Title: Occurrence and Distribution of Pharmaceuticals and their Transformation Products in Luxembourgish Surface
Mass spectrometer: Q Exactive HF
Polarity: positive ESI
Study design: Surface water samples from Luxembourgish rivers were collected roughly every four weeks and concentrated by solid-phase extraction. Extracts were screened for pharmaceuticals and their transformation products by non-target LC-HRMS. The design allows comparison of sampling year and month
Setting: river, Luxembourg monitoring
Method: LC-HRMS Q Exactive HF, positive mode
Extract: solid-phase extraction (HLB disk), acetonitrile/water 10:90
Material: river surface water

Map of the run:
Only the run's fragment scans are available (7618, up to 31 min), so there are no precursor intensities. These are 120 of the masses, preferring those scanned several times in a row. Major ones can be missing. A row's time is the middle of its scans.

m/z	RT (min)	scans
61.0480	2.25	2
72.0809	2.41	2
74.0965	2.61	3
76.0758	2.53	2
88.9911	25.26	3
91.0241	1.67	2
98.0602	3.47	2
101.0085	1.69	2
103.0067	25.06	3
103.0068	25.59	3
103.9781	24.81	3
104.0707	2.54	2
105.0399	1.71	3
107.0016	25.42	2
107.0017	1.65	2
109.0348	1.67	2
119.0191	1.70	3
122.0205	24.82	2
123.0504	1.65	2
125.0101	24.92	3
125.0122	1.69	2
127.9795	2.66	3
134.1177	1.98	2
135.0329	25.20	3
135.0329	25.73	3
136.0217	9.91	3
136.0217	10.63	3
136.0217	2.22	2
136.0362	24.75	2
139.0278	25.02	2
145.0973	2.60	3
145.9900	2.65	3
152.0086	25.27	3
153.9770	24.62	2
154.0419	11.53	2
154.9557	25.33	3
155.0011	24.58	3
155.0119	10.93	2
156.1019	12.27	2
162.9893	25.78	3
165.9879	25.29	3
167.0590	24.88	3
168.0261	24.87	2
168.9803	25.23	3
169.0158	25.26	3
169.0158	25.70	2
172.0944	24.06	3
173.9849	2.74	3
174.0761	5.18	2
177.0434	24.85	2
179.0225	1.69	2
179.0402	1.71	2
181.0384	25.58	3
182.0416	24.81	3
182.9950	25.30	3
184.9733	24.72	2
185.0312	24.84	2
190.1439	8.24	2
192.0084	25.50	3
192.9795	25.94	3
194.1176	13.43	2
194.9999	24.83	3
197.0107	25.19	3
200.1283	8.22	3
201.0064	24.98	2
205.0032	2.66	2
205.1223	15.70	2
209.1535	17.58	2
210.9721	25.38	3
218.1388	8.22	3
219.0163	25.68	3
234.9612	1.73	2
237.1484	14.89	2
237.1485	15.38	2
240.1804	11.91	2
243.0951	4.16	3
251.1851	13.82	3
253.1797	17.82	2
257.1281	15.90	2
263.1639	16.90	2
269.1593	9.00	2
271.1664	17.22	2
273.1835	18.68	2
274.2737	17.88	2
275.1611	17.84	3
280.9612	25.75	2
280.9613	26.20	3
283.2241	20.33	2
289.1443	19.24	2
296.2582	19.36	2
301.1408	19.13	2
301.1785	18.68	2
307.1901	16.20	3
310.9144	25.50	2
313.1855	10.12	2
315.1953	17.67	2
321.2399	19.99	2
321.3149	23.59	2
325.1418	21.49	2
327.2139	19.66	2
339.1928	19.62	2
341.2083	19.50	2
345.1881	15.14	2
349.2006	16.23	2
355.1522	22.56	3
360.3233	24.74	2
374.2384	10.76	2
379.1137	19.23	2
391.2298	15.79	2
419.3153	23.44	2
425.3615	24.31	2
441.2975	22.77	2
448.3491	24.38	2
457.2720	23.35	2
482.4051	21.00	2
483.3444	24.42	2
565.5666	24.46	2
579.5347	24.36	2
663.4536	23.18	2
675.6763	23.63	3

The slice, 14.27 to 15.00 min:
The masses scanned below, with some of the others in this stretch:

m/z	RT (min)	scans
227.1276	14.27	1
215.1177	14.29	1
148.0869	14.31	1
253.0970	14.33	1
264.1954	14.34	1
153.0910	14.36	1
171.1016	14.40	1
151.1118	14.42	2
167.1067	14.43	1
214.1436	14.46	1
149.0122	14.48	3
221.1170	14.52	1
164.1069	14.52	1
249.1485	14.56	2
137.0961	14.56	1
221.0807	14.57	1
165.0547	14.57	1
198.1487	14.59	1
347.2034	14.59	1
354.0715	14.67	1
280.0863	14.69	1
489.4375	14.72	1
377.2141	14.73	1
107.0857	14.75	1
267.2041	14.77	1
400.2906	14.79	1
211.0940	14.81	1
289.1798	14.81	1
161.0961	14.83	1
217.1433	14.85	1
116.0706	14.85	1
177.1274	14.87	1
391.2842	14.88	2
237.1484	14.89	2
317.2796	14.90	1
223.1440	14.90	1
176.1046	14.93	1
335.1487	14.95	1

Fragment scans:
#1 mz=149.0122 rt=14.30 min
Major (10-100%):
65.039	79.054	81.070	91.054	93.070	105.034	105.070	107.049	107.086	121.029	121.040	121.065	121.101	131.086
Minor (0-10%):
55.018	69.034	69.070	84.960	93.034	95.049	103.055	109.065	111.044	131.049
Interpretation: By mass alone: 69.034 C4H5O+, 55.018 C3H3O+.

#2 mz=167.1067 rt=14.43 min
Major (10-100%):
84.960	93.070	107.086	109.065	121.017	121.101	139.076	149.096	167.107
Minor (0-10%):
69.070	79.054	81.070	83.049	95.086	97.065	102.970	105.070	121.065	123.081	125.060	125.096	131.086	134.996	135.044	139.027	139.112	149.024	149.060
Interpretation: The ion is C10H15O2+.
Peaks: 69.070 C5H9+ (loss of C5H6O2); 79.054 C6H7+ (loss of C4H8O2); 81.070 C6H9+ (loss of C4H6O2); 83.049 C5H7O+ (loss of C5H8O); 93.070 C7H9+ (loss of C3H6O2); 95.086 C7H11+ (loss of C3H4O2); 97.065 C6H9O+ (loss of C4H6O); 105.070 C8H9+ (loss of C2H6O2); 107.086 C8H11+ (loss of C2H4O2); 109.065 C7H9O+ (loss of C3H6O); 121.065 C8H9O+ (loss of C2H6O); 121.101 C9H13+ (loss of CH2O2); 123.081 C8H11O+ (loss of C2H4O); 125.060 C7H9O2+ (loss of C3H6); 125.096 C8H13O+ (loss of C2H2O); 131.086 C10H11+ (loss of 2 H2O); 139.076 C8H11O2+ (loss of C2H4); 139.112 C9H15O+ (loss of CO); 149.096 C10H13O+ (loss of H2O); 167.107 precursor

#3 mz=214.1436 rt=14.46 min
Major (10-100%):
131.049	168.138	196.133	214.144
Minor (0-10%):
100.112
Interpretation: Likely formula C11H19NO3 ([M+H]+, ion C11H20NO3+).
Possible structures for C11H19NO3 [M+H]+ (probability): 10% CNC(=O)C1CCC(C)(C(=O)O)C1(C)C; 4% CNC(=O)C1(C)CCC(C(=O)O)C1(C)C; 86% something else
Peaks: 168.138 C10H18NO+ (loss of CH2O2); 196.133 C11H18NO2+ (loss of H2O); 214.144 precursor

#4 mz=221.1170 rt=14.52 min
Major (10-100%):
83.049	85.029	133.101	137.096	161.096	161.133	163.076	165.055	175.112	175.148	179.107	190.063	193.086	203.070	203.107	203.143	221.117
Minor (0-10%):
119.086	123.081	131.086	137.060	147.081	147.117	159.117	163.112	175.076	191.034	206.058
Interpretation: The ion is C13H17O3+.
Peaks: 83.049 C5H7O+; 85.029 C4H5O2+; 119.086 C9H11+; 123.081 C8H11O+ (loss of C5H6O2); 131.086 C10H11+ (loss of C3H6O3); 133.101 C10H13+ (loss of C3H4O3); 137.060 C8H9O2+ (loss of C5H8O); 137.096 C9H13O+ (loss of C4H4O2); 147.081 C10H11O+ (loss of C3H6O2); 147.117 C11H15+ (loss of C2H2O3); 159.117 C12H15+ (loss of CH2O3); 161.096 C11H13O+ (loss of C2H4O2); 163.076 C10H11O2+ (loss of C3H6O); 163.112 C11H15O+ (loss of C2H2O2); 165.055 C9H9O3+ (loss of C4H8); 175.076 C11H11O2+ (loss of C2H6O); 175.112 C12H15O+ (loss of CH2O2); 179.107 C11H15O2+ (loss of C2H2O); 193.086 C11H13O3+ (loss of C2H4); 203.107 C13H15O2+ (loss of H2O); 221.117 precursor

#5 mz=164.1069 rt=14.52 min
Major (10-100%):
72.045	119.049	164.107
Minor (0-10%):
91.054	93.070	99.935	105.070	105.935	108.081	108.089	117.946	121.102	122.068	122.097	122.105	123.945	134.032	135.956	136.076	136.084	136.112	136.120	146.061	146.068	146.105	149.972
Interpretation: Likely formula C10H13NO ([M+H]+, ion C10H14NO+).
Peaks: 72.045 C3H6NO+ (loss of C7H8); 91.054 C7H7+ (loss of C3H7NO); 93.070 C7H9+ (loss of C3H5NO); 105.070 C8H9+ (loss of C2H5NO); 108.081 C7H10N+ (loss of C3H4O); 119.049 C8H7O+ (loss of C2H7N); 121.102 C9H13+ (loss of HNCO); 122.097 C8H12N+ (loss of C2H2O); 136.076 C8H10NO+ (loss of C2H4); 164.107 precursor

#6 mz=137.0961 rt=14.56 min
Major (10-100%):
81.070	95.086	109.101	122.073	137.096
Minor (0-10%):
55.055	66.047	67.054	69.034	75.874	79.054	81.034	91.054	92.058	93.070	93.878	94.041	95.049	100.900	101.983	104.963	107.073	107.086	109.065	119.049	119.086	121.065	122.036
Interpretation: The ion is C9H13O+.
Peaks: 55.055 C4H7+ (loss of C5H6O); 67.054 C5H7+ (loss of C4H6O); 69.034 C4H5O+ (loss of C5H8); 79.054 C6H7+ (loss of C3H6O); 81.034 C5H5O+ (loss of C4H8); 81.070 C6H9+ (loss of C3H4O); 91.054 C7H7+ (loss of C2H6O); 93.070 C7H9+ (loss of C2H4O); 95.049 C6H7O+ (loss of C3H6); 95.086 C7H11+ (loss of C2H2O); 107.086 C8H11+ (loss of CH2O); 109.065 C7H9O+ (loss of C2H4); 109.101 C8H13+ (loss of CO); 119.086 C9H11+ (loss of H2O); 121.065 C8H9O+ (loss of CH4); 122.073 C8H10O+•; 137.096 precursor

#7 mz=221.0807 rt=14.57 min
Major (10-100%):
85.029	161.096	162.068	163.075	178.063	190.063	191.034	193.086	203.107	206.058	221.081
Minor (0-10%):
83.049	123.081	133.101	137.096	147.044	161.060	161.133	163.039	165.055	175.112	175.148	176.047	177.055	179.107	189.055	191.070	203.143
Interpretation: The ion is C12H13O4+.
Peaks: 83.049 C5H7O+; 85.029 C4H5O2+; 123.081 C8H11O+ (loss of C4H2O3); 133.101 C10H13+ (loss of C2O4); 137.096 C9H13O+ (loss of C3O3); 147.044 C9H7O2+ (loss of C3H6O2); 161.060 C10H9O2+ (loss of C2H4O2); 162.068 C10H10O2+•; 163.039 C9H7O3+ (loss of C3H6O); 163.075 C10H11O2+ (loss of C2H2O2); 165.055 C9H9O3+ (loss of C3H4O); 177.055 C10H9O3+ (loss of C2H4O); 178.063 C10H10O3+•; 189.055 C11H9O3+ (loss of CH4O); 190.063 C11H10O3+•; 191.034 C10H7O4+ (loss of C2H6); 191.070 C11H11O3+ (loss of CH2O); 193.086 C11H13O3+ (loss of CO); 206.058 C11H10O4+•; 221.081 precursor

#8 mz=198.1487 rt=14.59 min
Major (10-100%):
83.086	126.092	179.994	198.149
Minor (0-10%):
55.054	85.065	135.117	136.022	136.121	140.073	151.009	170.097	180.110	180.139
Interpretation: The ion is C11H20NO2+.
Peaks: 55.054 C4H7+; 83.086 C6H11+; 85.065 C5H9O+; 126.092 C7H12NO+ (loss of C4H8O); 135.117 C10H15+ (loss of CH5NO2); 180.139 C11H18NO+ (loss of H2O); 198.149 precursor

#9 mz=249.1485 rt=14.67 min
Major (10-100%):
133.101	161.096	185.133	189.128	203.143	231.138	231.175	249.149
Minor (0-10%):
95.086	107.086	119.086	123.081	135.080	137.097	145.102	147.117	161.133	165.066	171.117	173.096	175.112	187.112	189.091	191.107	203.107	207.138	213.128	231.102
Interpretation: Likely formula C15H20O3 ([M+H]+, ion C15H21O3+). Likely class: Prenol lipids.
Peaks: 95.086 C7H11+; 107.086 C8H11+; 119.086 C9H11+; 123.081 C8H11O+; 133.101 C10H13+; 135.080 C9H11O+; 137.097 C9H13O+; 145.102 C11H13+; 147.117 C11H15+; 161.096 C11H13O+ (loss of C4H8O2); 161.133 C12H17+ (loss of C3H4O3); 171.117 C13H15+ (loss of C2H6O3); 173.096 C12H13O+ (loss of C3H8O2); 175.112 C12H15O+ (loss of C3H6O2); 185.133 C14H17+ (loss of CH2O2 + H2O); 187.112 C13H15O+ (loss of C2H6O2); 189.091 C12H13O2+ (loss of C3H8O); 189.128 C13H17O+ (loss of C2H4O2); 191.107 C12H15O2+ (loss of C3H6O); 203.107 C13H15O2+ (loss of C2H6O); 203.143 C14H19O+ (loss of CH2O2); 207.138 C13H19O2+ (loss of C2H2O); 213.128 C15H17O+ (loss of 2 H2O); 231.138 C15H19O2+ (loss of H2O); 249.149 precursor

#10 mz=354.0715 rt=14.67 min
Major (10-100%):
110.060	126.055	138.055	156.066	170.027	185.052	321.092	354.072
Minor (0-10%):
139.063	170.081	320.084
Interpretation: 4'-O-Demethyl pantoprazole sulfide, C15H13F2N3O3S, [M+H]+, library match (level 2). SMILES COc1c(CSc2nc3ccc(OC(F)F)cc3[nH]2)[nH]ccc1=O.
Peaks: 110.060 C6H8NO+; 126.055 C6H8NO2+ from *c1[nH]ccc(=O)c1OC; 138.055 C7H8NO2+ from *Cc1[nH]ccc(=O)c1OC; 170.027 C7H8NO2S+ from *SCc1[nH]ccc(=O)c1OC; 185.052 C8H7F2N2O+ from *c1nc2ccc(OC(F)F)cc2[nH]1; 320.084 C15H12F2N3O3+ (loss of H2S); 321.092 C15H13F2N3O3+•; 354.072 precursor

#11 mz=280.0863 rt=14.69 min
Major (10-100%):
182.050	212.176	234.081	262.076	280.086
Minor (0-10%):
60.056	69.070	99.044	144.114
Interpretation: Likely formula C11H13N5O2S ([M+H]+, ion C11H14N5O2S+). Likely class: Imidazopyrimidines.
Possible structures for C11H13N5O2S [M+H]+ (probability): 22% CSc1nc(NCC=C(C)C(=O)O)c2[nH]cnc2n1 (in silico); 78% something else
Peaks: 99.044 C5H7O2+; 182.050 C6H8N5S+ (loss of C5H6O2); 234.081 C10H12N5S+ (loss of CH2O2); 262.076 C11H12N5OS+ (loss of H2O); 280.086 precursor

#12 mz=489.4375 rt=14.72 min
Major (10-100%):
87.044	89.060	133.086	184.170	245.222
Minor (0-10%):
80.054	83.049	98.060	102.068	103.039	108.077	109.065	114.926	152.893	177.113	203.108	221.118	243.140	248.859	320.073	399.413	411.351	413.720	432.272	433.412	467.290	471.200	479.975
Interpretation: By mass alone: 133.086 C6H13O3+, 109.065 C7H9O+, 103.039 C4H7O3+, 98.060 C5H8NO+, 89.060 C4H9O2+, 87.044 C4H7O2+, 83.049 C5H7O+.

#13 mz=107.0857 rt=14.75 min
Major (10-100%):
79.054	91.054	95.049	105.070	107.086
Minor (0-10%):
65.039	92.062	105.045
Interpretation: The ion is C8H11+.
Possible structures for C8H12O [M+H-H2O]+ (probability): 7% 2,5-dimethylcyclohexa-2,4-dien-1-ol, CC1=CC=C(C)C(O)C1; 6% 1,5-dimethylcyclohexa-2,4-dien-1-ol, CC1=CC=CC(C)(O)C1; 5% 1,4-dimethylcyclohexa-2,4-dien-1-ol, CC1=CCC(C)(O)C=C1; 82% something else
Peaks: 65.039 C5H5+ (loss of C3H6); 79.054 C6H7+ (loss of C2H4); 91.054 C7H7+ (loss of CH4); 107.086 precursor

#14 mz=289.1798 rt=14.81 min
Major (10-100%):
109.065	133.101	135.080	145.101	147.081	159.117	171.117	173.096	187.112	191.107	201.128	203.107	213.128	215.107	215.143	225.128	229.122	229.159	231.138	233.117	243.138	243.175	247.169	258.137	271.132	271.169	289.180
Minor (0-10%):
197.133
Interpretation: The ion is C18H25O3+.
Peaks: 109.065 C7H9O+; 133.101 C10H13+; 135.080 C9H11O+; 145.101 C11H13+; 147.081 C10H11O+; 159.117 C12H15+; 171.117 C13H15+; 173.096 C12H13O+; 187.112 C13H15O+; 191.107 C12H15O2+ (loss of C6H10O); 197.133 C15H17+ (loss of C3H8O3); 201.128 C14H17O+ (loss of C4H8O2); 203.107 C13H15O2+ (loss of C5H10O); 213.128 C15H17O+ (loss of C3H8O2); 215.107 C14H15O2+ (loss of C4H10O); 215.143 C15H19O+ (loss of C3H6O2); 225.128 C16H17O+; 229.122 C15H17O2+ (loss of C3H8O); 229.159 C16H21O+ (loss of C2H4O2); 231.138 C15H19O2+ (loss of C3H6O); 233.117 C14H17O3+ (loss of C4H8); 243.138 C16H19O2+ (loss of C2H6O); 243.175 C17H23O+ (loss of CH2O2); 247.169 C16H23O2+ (loss of C2H2O); 271.169 C18H23O2+ (loss of H2O); 289.180 precursor

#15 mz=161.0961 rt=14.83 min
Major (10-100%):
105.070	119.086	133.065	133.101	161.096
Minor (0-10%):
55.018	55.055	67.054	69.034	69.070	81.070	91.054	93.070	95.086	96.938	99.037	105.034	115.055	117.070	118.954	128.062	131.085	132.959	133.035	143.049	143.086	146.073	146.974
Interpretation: The ion is C11H13O+.
Peaks: 55.055 C4H7+; 69.034 C4H5O+ (loss of C7H8); 69.070 C5H9+ (loss of C6H4O); 81.070 C6H9+ (loss of C5H4O); 91.054 C7H7+ (loss of C4H6O); 93.070 C7H9+ (loss of C4H4O); 95.086 C7H11+ (loss of C4H2O); 105.034 C7H5O+ (loss of C4H8); 105.070 C8H9+ (loss of C3H4O); 115.055 C9H7+ (loss of C2H6O); 117.070 C9H9+ (loss of C2H4O); 119.086 C9H11+ (loss of C2H2O); 131.085 C10H11+ (loss of CH2O); 133.065 C9H9O+ (loss of C2H4); 133.101 C10H13+ (loss of CO); 143.086 C11H11+ (loss of H2O); 146.073 C10H10O+•; 161.096 precursor

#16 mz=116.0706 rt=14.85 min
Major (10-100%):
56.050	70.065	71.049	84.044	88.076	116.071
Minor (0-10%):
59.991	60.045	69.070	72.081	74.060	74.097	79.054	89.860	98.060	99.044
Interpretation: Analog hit: 5-aminolevulinic acid | NCC(=O)CCC(=O)O | [M+H-H2O]+ | delta +2.0157 | +H2. Ion formula C5H10NO2+. The scaffold is a hypothesis.
Peaks: 56.050 C3H6N+ (loss of C2H4O2); 60.045 C2H6NO+ (loss of C3H4O); 70.065 C4H8N+ (loss of CH2O2); 71.049 C4H7O+ (loss of CH3NO); 74.060 C3H8NO+ (loss of C2H2O); 84.044 C4H6NO+ (loss of CH4O); 88.076 C4H10NO+ (loss of CO); 98.060 C5H8NO+ (loss of H2O); 99.044 C5H7O2+ (loss of NH3); 116.071 precursor

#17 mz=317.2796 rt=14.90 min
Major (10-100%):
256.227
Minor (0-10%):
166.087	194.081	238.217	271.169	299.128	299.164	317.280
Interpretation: Ranked ion formulas (unconfirmed): C17H37N2O3+ 0.25.

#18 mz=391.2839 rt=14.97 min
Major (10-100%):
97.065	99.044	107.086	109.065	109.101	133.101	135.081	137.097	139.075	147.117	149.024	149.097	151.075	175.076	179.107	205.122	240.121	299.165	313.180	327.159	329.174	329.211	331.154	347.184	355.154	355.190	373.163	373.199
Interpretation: The ion is C24H39O4+. Likely class: Benzene and substituted derivatives.
Possible structures for C24H38O4 [M+H]+ (probability): 6% Di-n-2-propylpentylphthalate, CCCC(CCC)COC(=O)c1ccccc1C(=O)OCC(CCC)CCC; 4% bis(3-methylheptan-3-yl) benzene-1,2-dicarboxylate, CCCCC(C)(CC)OC(=O)c1ccccc1C(=O)OC(C)(CC)CCCC; 4% Dioctyl Phthalate, CCCCCCCCOC(=O)c1ccccc1C(=O)OCCCCCCCC; 3% Diisooctyl phthalate, CC(C)CCCCCOC(=O)c1ccccc1C(=O)OCCCCCC(C)C; 83% something else
Peaks: 97.065 C6H9O+; 99.044 C5H7O2+; 107.086 C8H11+; 109.065 C7H9O+; 109.101 C8H13+; 133.101 C10H13+; 135.081 C9H11O+; 137.097 C9H13O+; 139.075 C8H11O2+; 147.117 C11H15+; 149.024 C8H5O3+; 149.097 C10H13O+; 151.075 C9H11O2+; 175.076 C11H11O2+; 179.107 C11H15O2+; 205.122 C13H17O2+; 329.211 C21H29O3+

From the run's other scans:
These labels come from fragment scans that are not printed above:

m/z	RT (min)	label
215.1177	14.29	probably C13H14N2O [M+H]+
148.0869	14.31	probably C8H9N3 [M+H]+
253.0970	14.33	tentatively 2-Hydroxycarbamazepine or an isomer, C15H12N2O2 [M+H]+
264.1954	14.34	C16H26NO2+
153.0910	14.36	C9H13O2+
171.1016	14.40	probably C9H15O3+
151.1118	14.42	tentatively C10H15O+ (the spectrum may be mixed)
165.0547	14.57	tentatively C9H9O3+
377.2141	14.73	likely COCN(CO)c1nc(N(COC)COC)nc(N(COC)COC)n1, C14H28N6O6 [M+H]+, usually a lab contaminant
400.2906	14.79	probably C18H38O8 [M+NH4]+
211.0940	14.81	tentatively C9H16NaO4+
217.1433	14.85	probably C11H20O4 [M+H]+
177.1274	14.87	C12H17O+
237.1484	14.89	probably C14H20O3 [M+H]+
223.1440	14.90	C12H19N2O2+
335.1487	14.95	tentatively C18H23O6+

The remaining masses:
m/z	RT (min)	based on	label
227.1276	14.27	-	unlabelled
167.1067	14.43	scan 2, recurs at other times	C10H15O2+ (perhaps background, or a peak's tail)
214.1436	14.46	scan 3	probably C11H19NO3 [M+H]+
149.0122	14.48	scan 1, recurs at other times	unlabelled (perhaps background, or a peak's tail)
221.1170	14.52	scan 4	C13H17O3+
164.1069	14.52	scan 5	probably C10H13NO [M+H]+
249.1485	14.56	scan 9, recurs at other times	probably C15H20O3 [M+H]+ (perhaps background, or a peak's tail)
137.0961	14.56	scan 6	C9H13O+
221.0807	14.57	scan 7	C12H13O4+
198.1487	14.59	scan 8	C11H20NO2+
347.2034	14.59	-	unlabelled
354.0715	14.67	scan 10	putatively 4'-O-Demethyl pantoprazole sulfide, C15H13F2N3O3S [M+H]+
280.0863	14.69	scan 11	probably C11H13N5O2S [M+H]+
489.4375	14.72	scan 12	unlabelled
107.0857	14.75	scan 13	C8H11+
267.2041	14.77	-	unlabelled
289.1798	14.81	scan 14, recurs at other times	C18H25O3+ (perhaps background, or a peak's tail)
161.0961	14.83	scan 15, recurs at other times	C11H13O+ (perhaps background, or a peak's tail)
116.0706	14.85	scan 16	C5H10NO2+
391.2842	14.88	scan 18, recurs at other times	C24H39O4+ (perhaps background, or a peak's tail)
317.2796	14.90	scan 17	unlabelled
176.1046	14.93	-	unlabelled